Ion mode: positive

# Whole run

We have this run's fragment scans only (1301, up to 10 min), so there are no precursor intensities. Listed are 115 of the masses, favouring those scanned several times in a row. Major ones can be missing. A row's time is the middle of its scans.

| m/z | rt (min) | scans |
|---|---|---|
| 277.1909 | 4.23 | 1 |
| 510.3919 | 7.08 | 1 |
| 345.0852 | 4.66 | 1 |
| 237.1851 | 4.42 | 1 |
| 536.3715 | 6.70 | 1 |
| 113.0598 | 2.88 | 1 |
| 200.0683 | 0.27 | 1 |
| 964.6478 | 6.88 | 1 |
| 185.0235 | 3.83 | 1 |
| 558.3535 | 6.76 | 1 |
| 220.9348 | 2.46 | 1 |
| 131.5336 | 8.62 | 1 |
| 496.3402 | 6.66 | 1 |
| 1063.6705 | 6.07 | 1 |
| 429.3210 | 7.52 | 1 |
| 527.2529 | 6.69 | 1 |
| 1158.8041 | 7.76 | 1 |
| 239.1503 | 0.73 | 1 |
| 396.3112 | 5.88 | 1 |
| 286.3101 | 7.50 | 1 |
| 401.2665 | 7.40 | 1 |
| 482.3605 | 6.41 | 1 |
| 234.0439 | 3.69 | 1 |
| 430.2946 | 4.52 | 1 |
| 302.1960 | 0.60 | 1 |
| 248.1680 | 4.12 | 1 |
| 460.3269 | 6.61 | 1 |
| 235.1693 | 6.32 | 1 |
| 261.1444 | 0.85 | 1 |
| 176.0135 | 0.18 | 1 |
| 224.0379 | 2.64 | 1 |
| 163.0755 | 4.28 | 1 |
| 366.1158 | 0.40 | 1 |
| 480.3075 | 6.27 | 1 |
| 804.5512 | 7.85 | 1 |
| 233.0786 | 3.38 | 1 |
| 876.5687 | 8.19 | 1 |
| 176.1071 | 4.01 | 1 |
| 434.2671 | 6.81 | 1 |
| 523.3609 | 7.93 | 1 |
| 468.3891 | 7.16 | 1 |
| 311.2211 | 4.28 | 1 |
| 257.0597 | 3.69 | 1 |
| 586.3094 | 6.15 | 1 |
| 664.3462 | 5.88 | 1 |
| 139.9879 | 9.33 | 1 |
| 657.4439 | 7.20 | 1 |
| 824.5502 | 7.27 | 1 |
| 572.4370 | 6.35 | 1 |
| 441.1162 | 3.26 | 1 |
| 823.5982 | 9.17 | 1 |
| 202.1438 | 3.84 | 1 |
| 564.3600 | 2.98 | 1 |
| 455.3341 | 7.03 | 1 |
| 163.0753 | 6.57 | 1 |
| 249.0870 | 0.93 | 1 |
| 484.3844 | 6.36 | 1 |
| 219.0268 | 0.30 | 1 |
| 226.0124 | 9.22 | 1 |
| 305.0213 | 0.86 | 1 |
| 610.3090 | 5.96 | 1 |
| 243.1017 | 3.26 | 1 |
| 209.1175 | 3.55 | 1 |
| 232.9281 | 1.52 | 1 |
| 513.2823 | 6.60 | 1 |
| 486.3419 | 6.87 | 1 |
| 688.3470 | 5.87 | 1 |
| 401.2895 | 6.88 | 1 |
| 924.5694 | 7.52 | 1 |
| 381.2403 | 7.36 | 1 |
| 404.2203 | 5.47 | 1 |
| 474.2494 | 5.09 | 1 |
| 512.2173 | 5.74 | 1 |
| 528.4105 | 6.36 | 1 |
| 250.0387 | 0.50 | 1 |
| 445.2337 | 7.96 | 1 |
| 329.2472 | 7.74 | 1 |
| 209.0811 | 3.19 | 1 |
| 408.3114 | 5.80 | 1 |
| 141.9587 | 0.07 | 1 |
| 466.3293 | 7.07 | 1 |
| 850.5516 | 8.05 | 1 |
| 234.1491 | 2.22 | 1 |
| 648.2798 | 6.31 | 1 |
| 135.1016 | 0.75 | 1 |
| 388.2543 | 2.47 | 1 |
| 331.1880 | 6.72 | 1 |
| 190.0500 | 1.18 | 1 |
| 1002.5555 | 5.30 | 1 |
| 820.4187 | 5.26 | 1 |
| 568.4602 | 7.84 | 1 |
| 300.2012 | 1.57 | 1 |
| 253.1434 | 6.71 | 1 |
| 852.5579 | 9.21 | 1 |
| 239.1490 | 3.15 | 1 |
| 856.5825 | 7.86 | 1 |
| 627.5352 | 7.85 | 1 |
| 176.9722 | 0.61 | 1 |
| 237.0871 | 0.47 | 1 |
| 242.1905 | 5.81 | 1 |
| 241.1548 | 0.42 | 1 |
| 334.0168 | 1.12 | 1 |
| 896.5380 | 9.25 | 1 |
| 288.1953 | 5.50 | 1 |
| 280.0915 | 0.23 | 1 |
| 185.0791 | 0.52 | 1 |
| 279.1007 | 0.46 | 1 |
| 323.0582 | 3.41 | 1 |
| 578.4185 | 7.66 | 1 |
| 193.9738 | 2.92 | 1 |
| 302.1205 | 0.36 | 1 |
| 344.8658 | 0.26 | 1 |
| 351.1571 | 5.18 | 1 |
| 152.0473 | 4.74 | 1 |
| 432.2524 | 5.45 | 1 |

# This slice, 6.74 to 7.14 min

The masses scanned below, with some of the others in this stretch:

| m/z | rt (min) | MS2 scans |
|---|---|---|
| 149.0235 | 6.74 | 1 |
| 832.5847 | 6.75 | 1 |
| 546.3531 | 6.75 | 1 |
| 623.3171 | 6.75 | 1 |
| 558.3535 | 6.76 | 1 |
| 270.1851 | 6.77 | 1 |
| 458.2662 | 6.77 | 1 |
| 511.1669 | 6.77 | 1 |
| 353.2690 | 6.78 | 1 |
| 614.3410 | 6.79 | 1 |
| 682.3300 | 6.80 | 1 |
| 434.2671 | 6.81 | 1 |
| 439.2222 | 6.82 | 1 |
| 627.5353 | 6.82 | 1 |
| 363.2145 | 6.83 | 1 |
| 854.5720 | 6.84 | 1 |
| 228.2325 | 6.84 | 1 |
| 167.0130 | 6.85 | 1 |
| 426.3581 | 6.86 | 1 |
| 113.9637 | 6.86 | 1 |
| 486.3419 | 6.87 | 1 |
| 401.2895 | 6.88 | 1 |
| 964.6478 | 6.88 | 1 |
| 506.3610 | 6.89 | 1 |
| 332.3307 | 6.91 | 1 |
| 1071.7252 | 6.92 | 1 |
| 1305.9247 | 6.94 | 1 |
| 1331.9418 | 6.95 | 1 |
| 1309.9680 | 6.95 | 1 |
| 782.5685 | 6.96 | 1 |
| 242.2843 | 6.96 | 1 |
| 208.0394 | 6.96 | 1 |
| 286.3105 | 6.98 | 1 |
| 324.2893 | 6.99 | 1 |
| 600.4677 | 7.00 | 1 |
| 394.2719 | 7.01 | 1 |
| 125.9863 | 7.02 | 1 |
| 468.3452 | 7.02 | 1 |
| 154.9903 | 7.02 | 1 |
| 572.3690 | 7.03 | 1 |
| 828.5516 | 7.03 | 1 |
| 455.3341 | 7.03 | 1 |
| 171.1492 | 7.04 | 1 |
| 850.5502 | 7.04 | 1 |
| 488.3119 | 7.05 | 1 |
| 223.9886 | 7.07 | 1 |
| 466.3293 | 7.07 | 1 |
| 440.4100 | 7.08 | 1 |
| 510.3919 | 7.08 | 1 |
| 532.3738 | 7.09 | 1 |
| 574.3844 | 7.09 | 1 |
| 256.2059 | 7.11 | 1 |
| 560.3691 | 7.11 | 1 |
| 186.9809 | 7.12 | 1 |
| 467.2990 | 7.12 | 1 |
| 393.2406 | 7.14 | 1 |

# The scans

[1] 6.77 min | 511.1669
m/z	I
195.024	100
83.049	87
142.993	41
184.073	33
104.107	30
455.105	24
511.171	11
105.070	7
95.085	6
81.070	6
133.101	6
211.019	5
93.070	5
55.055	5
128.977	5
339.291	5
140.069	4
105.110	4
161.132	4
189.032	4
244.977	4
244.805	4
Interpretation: Losses from the precursor: C4H8 to 455.105. By mass alone: 133.101 C10H13+, 105.070 C8H9+, 104.107 C5H14NO+, 95.085 C7H11+, 93.070 C7H9+, 83.049 C5H7O+, 81.070 C6H9+. No formula scored well. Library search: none.

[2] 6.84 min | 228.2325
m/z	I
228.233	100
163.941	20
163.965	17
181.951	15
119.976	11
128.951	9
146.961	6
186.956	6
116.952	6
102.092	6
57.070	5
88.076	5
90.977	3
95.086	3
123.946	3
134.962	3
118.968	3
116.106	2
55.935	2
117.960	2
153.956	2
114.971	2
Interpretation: Reads as inorganic or metal-containing ion. Estimated probability 0.80.

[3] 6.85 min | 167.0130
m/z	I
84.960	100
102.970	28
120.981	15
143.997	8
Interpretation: Reads as inorganic or metal-containing ion. Estimated probability 0.80.

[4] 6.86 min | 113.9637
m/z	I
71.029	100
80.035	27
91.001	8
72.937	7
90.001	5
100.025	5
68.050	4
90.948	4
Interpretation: Reads as iron adduct ion (FeC2H4NO+). This scan alone may not settle the call. Estimated probability 0.95.

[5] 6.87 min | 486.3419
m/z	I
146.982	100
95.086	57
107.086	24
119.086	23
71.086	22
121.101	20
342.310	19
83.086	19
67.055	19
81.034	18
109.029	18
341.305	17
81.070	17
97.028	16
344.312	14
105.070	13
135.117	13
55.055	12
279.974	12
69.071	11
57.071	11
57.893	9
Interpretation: Ion C26H48NO7+, likely [M+NH4]+ of C26H44O7; structure open. This scan alone may not settle the call. Estimated probability 0.79.
Peak assignments:
  m/z 55.055 C4H7+
  m/z 57.071 C4H9+
  m/z 67.055 C5H7+
  m/z 69.071 C5H9+
  m/z 71.086 C5H11+
  m/z 81.034 C5H5O+
  m/z 81.070 C6H9+
  m/z 83.086 C6H11+
  m/z 95.086 C7H11+
  m/z 97.028 C5H5O2+
  m/z 105.070 C8H9+
  m/z 107.086 C8H11+
  m/z 109.029 C6H5O2+
  m/z 119.086 C9H11+
  m/z 121.101 C9H13+
  m/z 135.117 C10H15+
  m/z 341.305 C21H41O3+

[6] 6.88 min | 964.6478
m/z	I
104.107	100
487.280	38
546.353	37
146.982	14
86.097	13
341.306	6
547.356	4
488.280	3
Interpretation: Tentative composition C46H97N2O14P2+. The selected precursor is its M+1 isotope peak. Estimated probability 0.74.

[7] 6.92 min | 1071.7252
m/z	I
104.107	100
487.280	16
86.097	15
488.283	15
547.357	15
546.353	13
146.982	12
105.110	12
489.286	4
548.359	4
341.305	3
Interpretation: Ion formula C52H108N2NaO14P2+; adduct and structure open. The selected precursor is its M+2 isotope peak. Estimated probability 0.92.

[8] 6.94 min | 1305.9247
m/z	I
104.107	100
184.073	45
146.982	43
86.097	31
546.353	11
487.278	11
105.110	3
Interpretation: By mass alone: 104.107 C5H14NO+, 86.097 C5H12N+. No formula scored well. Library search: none.

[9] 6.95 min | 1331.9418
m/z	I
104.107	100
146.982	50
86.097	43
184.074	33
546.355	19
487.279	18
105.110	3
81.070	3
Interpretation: By mass alone: 104.107 C5H14NO+, 86.097 C5H12N+. No formula scored well. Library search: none.

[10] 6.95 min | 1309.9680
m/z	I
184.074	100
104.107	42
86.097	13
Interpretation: By mass alone: 104.107 C5H14NO+, 86.097 C5H12N+. No formula scored well. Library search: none.

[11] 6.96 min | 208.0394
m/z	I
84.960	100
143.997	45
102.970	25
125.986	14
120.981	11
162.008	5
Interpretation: Reads as calcium adduct ion (CaC7H10N3O2+). Estimated probability 0.80.

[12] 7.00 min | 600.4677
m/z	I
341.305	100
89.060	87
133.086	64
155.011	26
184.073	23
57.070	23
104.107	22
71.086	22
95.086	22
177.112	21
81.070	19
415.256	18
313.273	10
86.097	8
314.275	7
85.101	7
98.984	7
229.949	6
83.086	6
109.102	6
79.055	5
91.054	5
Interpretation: Ion formula C30H66NO10+; adduct and structure open. Estimated probability 1.00. Class: Organooxygen compounds.
Peak assignments:
  m/z 57.070 C4H9+
  m/z 71.086 C5H11+
  m/z 79.055 C6H7+
  m/z 81.070 C6H9+
  m/z 83.086 C6H11+
  m/z 85.101 C6H13+
  m/z 89.060 C4H9O2+
  m/z 91.054 C7H7+
  m/z 95.086 C7H11+
  m/z 109.102 C8H13+
  m/z 133.086 C6H13O3+
  m/z 177.112 C8H17O4+
  m/z 313.273 C19H37O3+
  m/z 415.256 C18H39O10+

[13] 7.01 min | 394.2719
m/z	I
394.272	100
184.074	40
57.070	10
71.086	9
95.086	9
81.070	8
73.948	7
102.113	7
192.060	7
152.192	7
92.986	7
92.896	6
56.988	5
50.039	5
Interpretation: [M+H]+ of C19H40NO5P; a weak lead is 2-amino-3-[hexadecyl(hydroxy)phosphoryl]oxypropanoic acid, CCCCCCCCCCCCCCCCP(=O)(O)OCC(N)C(=O)O or something close to it. This scan alone may not settle the call. Estimated probability 0.52.
Peak assignments:
  m/z 57.070 C4H9+
  m/z 71.086 C5H11+
  m/z 81.070 C6H9+
  m/z 95.086 C7H11+
  m/z 184.074 C5H15NO4P+
  m/z 394.272 C19H41NO5P+ precursor

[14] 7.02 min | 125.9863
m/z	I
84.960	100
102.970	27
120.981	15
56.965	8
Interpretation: Reads as calcium adduct ion (CaC3H4NO2+). Estimated probability 0.65.

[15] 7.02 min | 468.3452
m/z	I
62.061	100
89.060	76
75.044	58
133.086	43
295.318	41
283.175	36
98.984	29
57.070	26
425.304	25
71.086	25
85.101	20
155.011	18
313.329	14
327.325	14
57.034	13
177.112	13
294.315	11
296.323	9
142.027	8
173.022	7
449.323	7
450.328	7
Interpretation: A weak lead: LPE O-18:0, C23H50NO6P, [M+H]+. Estimated probability 0.57.
Peak assignments:
  m/z 57.034 C3H5O+
  m/z 57.070 C4H9+
  m/z 62.061 C2H8NO+
  m/z 71.086 C5H11+
  m/z 75.044 C3H7O2+
  m/z 85.101 C6H13+
  m/z 98.984 H4O4P+
  m/z 142.027 C2H9NO4P+
  m/z 155.011 C3H8O5P+
  m/z 173.022 C3H10O6P+
  m/z 294.315 C20H40N+
  m/z 327.325 C21H43O2+
  m/z 425.304 C21H46O6P+ (C2H5N lost)

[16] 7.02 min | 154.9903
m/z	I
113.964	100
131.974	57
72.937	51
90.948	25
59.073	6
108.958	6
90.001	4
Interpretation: Reads as inorganic or metal-containing ion. Estimated probability 0.80.

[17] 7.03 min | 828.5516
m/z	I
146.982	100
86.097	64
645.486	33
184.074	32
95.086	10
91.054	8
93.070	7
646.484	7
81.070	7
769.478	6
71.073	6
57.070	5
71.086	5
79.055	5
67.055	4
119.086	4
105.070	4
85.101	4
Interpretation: Ion C46H80NNaO8P+, likely [M+Na]+ of C46H80NO8P; structure open. Estimated probability 0.84. Class: Glycerophospholipids.
Peak assignments:
  m/z 57.070 C4H9+
  m/z 67.055 C5H7+
  m/z 71.086 C5H11+
  m/z 79.055 C6H7+
  m/z 81.070 C6H9+
  m/z 86.097 C5H12N+
  m/z 91.054 C7H7+
  m/z 93.070 C7H9+
  m/z 95.086 C7H11+
  m/z 105.070 C8H9+
  m/z 119.086 C9H11+
  m/z 146.982 C2H5NaO4P+
  m/z 769.478 C43H71NaO8P+ (C3H9N lost)

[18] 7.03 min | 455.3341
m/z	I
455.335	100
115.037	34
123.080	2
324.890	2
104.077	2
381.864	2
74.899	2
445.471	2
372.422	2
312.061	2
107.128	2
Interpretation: Tentative composition C24H48NaO6+. Estimated probability 0.72.
Peak assignments:
  m/z 115.037 C3H8NaO3+
  m/z 123.080 C8H11O+
  m/z 455.335 C24H48NaO6+ precursor

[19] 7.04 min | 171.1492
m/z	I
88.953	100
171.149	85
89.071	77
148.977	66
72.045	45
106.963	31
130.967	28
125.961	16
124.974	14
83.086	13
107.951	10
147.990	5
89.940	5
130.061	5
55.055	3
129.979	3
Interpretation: Ion C9H19N2O+, likely [M+H]+ of C9H18N2O; structure open. Some main peaks are unassigned, so the spectrum may be mixed.

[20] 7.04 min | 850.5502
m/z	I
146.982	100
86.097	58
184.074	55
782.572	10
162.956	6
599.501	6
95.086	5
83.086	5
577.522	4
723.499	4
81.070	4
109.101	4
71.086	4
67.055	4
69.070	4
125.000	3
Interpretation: By mass alone: 95.086 C7H11+, 86.097 C5H12N+. No formula scored well. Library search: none.

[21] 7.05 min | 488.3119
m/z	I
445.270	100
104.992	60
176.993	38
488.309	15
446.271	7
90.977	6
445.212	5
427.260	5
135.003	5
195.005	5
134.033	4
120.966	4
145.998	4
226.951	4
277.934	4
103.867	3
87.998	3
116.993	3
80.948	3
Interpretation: A weak lead: LPE O-18:1, C23H48NO6P, [M+Na]+. Estimated probability 0.62.
Peak assignments:
  m/z 145.998 C2H6NNaO3P+
  m/z 176.993 C3H7NaO5P+
  m/z 427.260 C21H41NaO5P+ (C2H7NO lost)
  m/z 445.270 C21H43NaO6P+ (C2H5N lost)
  m/z 488.309 C23H48NNaO6P+ precursor

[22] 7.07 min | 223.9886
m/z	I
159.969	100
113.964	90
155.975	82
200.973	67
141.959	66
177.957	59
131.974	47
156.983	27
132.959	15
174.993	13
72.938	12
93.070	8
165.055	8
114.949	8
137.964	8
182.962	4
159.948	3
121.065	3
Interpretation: Reads as inorganic or metal-containing ion. Estimated probability 0.80.

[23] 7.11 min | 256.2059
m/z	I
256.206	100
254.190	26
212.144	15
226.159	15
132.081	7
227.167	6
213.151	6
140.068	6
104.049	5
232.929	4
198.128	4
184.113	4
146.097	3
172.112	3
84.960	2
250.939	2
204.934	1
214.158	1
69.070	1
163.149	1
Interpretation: Tentative composition C18H26N+. Estimated probability 0.89.
Peak assignments:
  m/z 69.070 C5H9+
  m/z 104.049 C7H6N+
  m/z 132.081 C9H10N+
  m/z 146.097 C10H12N+
  m/z 172.112 C12H14N+ (C6H12 lost)
  m/z 184.113 C13H14N+ (C5H12 lost)
  m/z 198.128 C14H16N+ (C4H10 lost)
  m/z 212.144 C15H18N+ (C3H8 lost)
  m/z 213.151 C15H19N+•
  m/z 226.159 C16H20N+ (C2H6 lost)
  m/z 227.167 C16H21N+•
  m/z 256.206 C18H26N+ precursor

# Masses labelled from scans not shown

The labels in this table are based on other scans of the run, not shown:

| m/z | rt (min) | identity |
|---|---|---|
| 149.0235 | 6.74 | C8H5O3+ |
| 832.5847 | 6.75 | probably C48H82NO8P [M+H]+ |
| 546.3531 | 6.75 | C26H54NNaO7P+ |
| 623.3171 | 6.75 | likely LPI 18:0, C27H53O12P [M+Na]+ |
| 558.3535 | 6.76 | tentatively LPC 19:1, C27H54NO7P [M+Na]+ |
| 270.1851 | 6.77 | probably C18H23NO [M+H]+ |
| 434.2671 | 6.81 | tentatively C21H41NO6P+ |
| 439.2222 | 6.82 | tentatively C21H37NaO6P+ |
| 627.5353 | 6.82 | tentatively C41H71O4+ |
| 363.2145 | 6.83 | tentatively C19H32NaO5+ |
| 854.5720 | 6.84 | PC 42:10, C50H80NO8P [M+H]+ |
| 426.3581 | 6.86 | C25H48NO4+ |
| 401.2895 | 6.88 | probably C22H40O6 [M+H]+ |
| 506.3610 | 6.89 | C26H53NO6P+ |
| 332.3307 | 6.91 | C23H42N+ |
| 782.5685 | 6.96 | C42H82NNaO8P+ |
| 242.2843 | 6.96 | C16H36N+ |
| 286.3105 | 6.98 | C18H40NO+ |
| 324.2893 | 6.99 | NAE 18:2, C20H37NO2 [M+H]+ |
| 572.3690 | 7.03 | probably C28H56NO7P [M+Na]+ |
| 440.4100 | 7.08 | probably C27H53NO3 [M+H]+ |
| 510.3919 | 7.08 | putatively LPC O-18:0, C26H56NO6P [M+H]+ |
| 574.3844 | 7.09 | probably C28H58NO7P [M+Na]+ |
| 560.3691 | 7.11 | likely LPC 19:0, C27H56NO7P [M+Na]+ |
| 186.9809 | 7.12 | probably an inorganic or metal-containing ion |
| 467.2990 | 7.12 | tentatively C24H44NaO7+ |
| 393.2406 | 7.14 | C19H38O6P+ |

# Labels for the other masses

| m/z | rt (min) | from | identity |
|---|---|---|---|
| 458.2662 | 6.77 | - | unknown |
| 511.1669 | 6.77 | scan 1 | unknown |
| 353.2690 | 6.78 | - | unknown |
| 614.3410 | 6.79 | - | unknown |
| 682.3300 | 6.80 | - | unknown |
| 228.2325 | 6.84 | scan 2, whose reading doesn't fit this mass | unknown |
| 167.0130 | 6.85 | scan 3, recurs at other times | probably an inorganic or metal-containing ion (perhaps background, or a peak's tail) |
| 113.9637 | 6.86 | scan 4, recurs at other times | probably an iron adduct ion (perhaps background, or a peak's tail) |
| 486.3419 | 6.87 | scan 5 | probably C26H44O7 [M+NH4]+ |
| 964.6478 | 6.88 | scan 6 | perhaps an isotope peak of C46H97N2O14P2+ |
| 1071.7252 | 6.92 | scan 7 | perhaps an isotope peak of C52H108N2NaO14P2+ |
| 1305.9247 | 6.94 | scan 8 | unknown |
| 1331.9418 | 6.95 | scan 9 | unknown |
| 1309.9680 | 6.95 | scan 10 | unknown |
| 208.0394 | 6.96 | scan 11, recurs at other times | probably a calcium adduct ion (perhaps background, or a peak's tail) |
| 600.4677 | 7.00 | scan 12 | C30H66NO10+ |
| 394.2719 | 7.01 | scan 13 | tentatively 2-amino-3-[hexadecyl(hydroxy)phosphoryl]oxypropanoic acid or an isomer, C19H40NO5P [M+H]+ |
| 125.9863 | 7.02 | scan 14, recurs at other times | probably a calcium adduct ion (perhaps background, or a peak's tail) |
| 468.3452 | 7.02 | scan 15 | tentatively LPE O-18:0, C23H50NO6P [M+H]+ |
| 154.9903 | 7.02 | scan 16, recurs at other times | probably an inorganic or metal-containing ion (perhaps background, or a peak's tail) |
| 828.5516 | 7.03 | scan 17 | probably C46H80NO8P [M+Na]+ |
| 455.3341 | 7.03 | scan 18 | tentatively C24H48NaO6+ |
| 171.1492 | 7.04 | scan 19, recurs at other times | probably C9H18N2O [M+H]+ (the spectrum may be mixed) (perhaps background, or a peak's tail) |
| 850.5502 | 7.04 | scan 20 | unknown |
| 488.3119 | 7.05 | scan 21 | tentatively LPE O-18:1, C23H48NO6P [M+Na]+ |
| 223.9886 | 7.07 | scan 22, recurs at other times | probably an inorganic or metal-containing ion (perhaps background, or a peak's tail) |
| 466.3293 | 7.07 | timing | probably [M+H]+ of the molecule that gives 488.3119 (tentatively LPE O-18:1) |
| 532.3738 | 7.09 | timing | probably [M+Na]+ of the molecule that gives 510.3919 (putatively LPC O-18:0) |
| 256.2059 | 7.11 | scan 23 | tentatively C18H26N+ |

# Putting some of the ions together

- At 7.05 min, 2 masses probably come from one molecule, tentatively LPE O-18:1 (C23H48NO6P): 488.3119 [M+Na]+ and 466.3293 [M+H]+.
- At 7.08 min, 2 masses probably come from one molecule, putatively LPC O-18:0 (C26H56NO6P): 510.3919 [M+H]+ and 532.3738 [M+Na]+.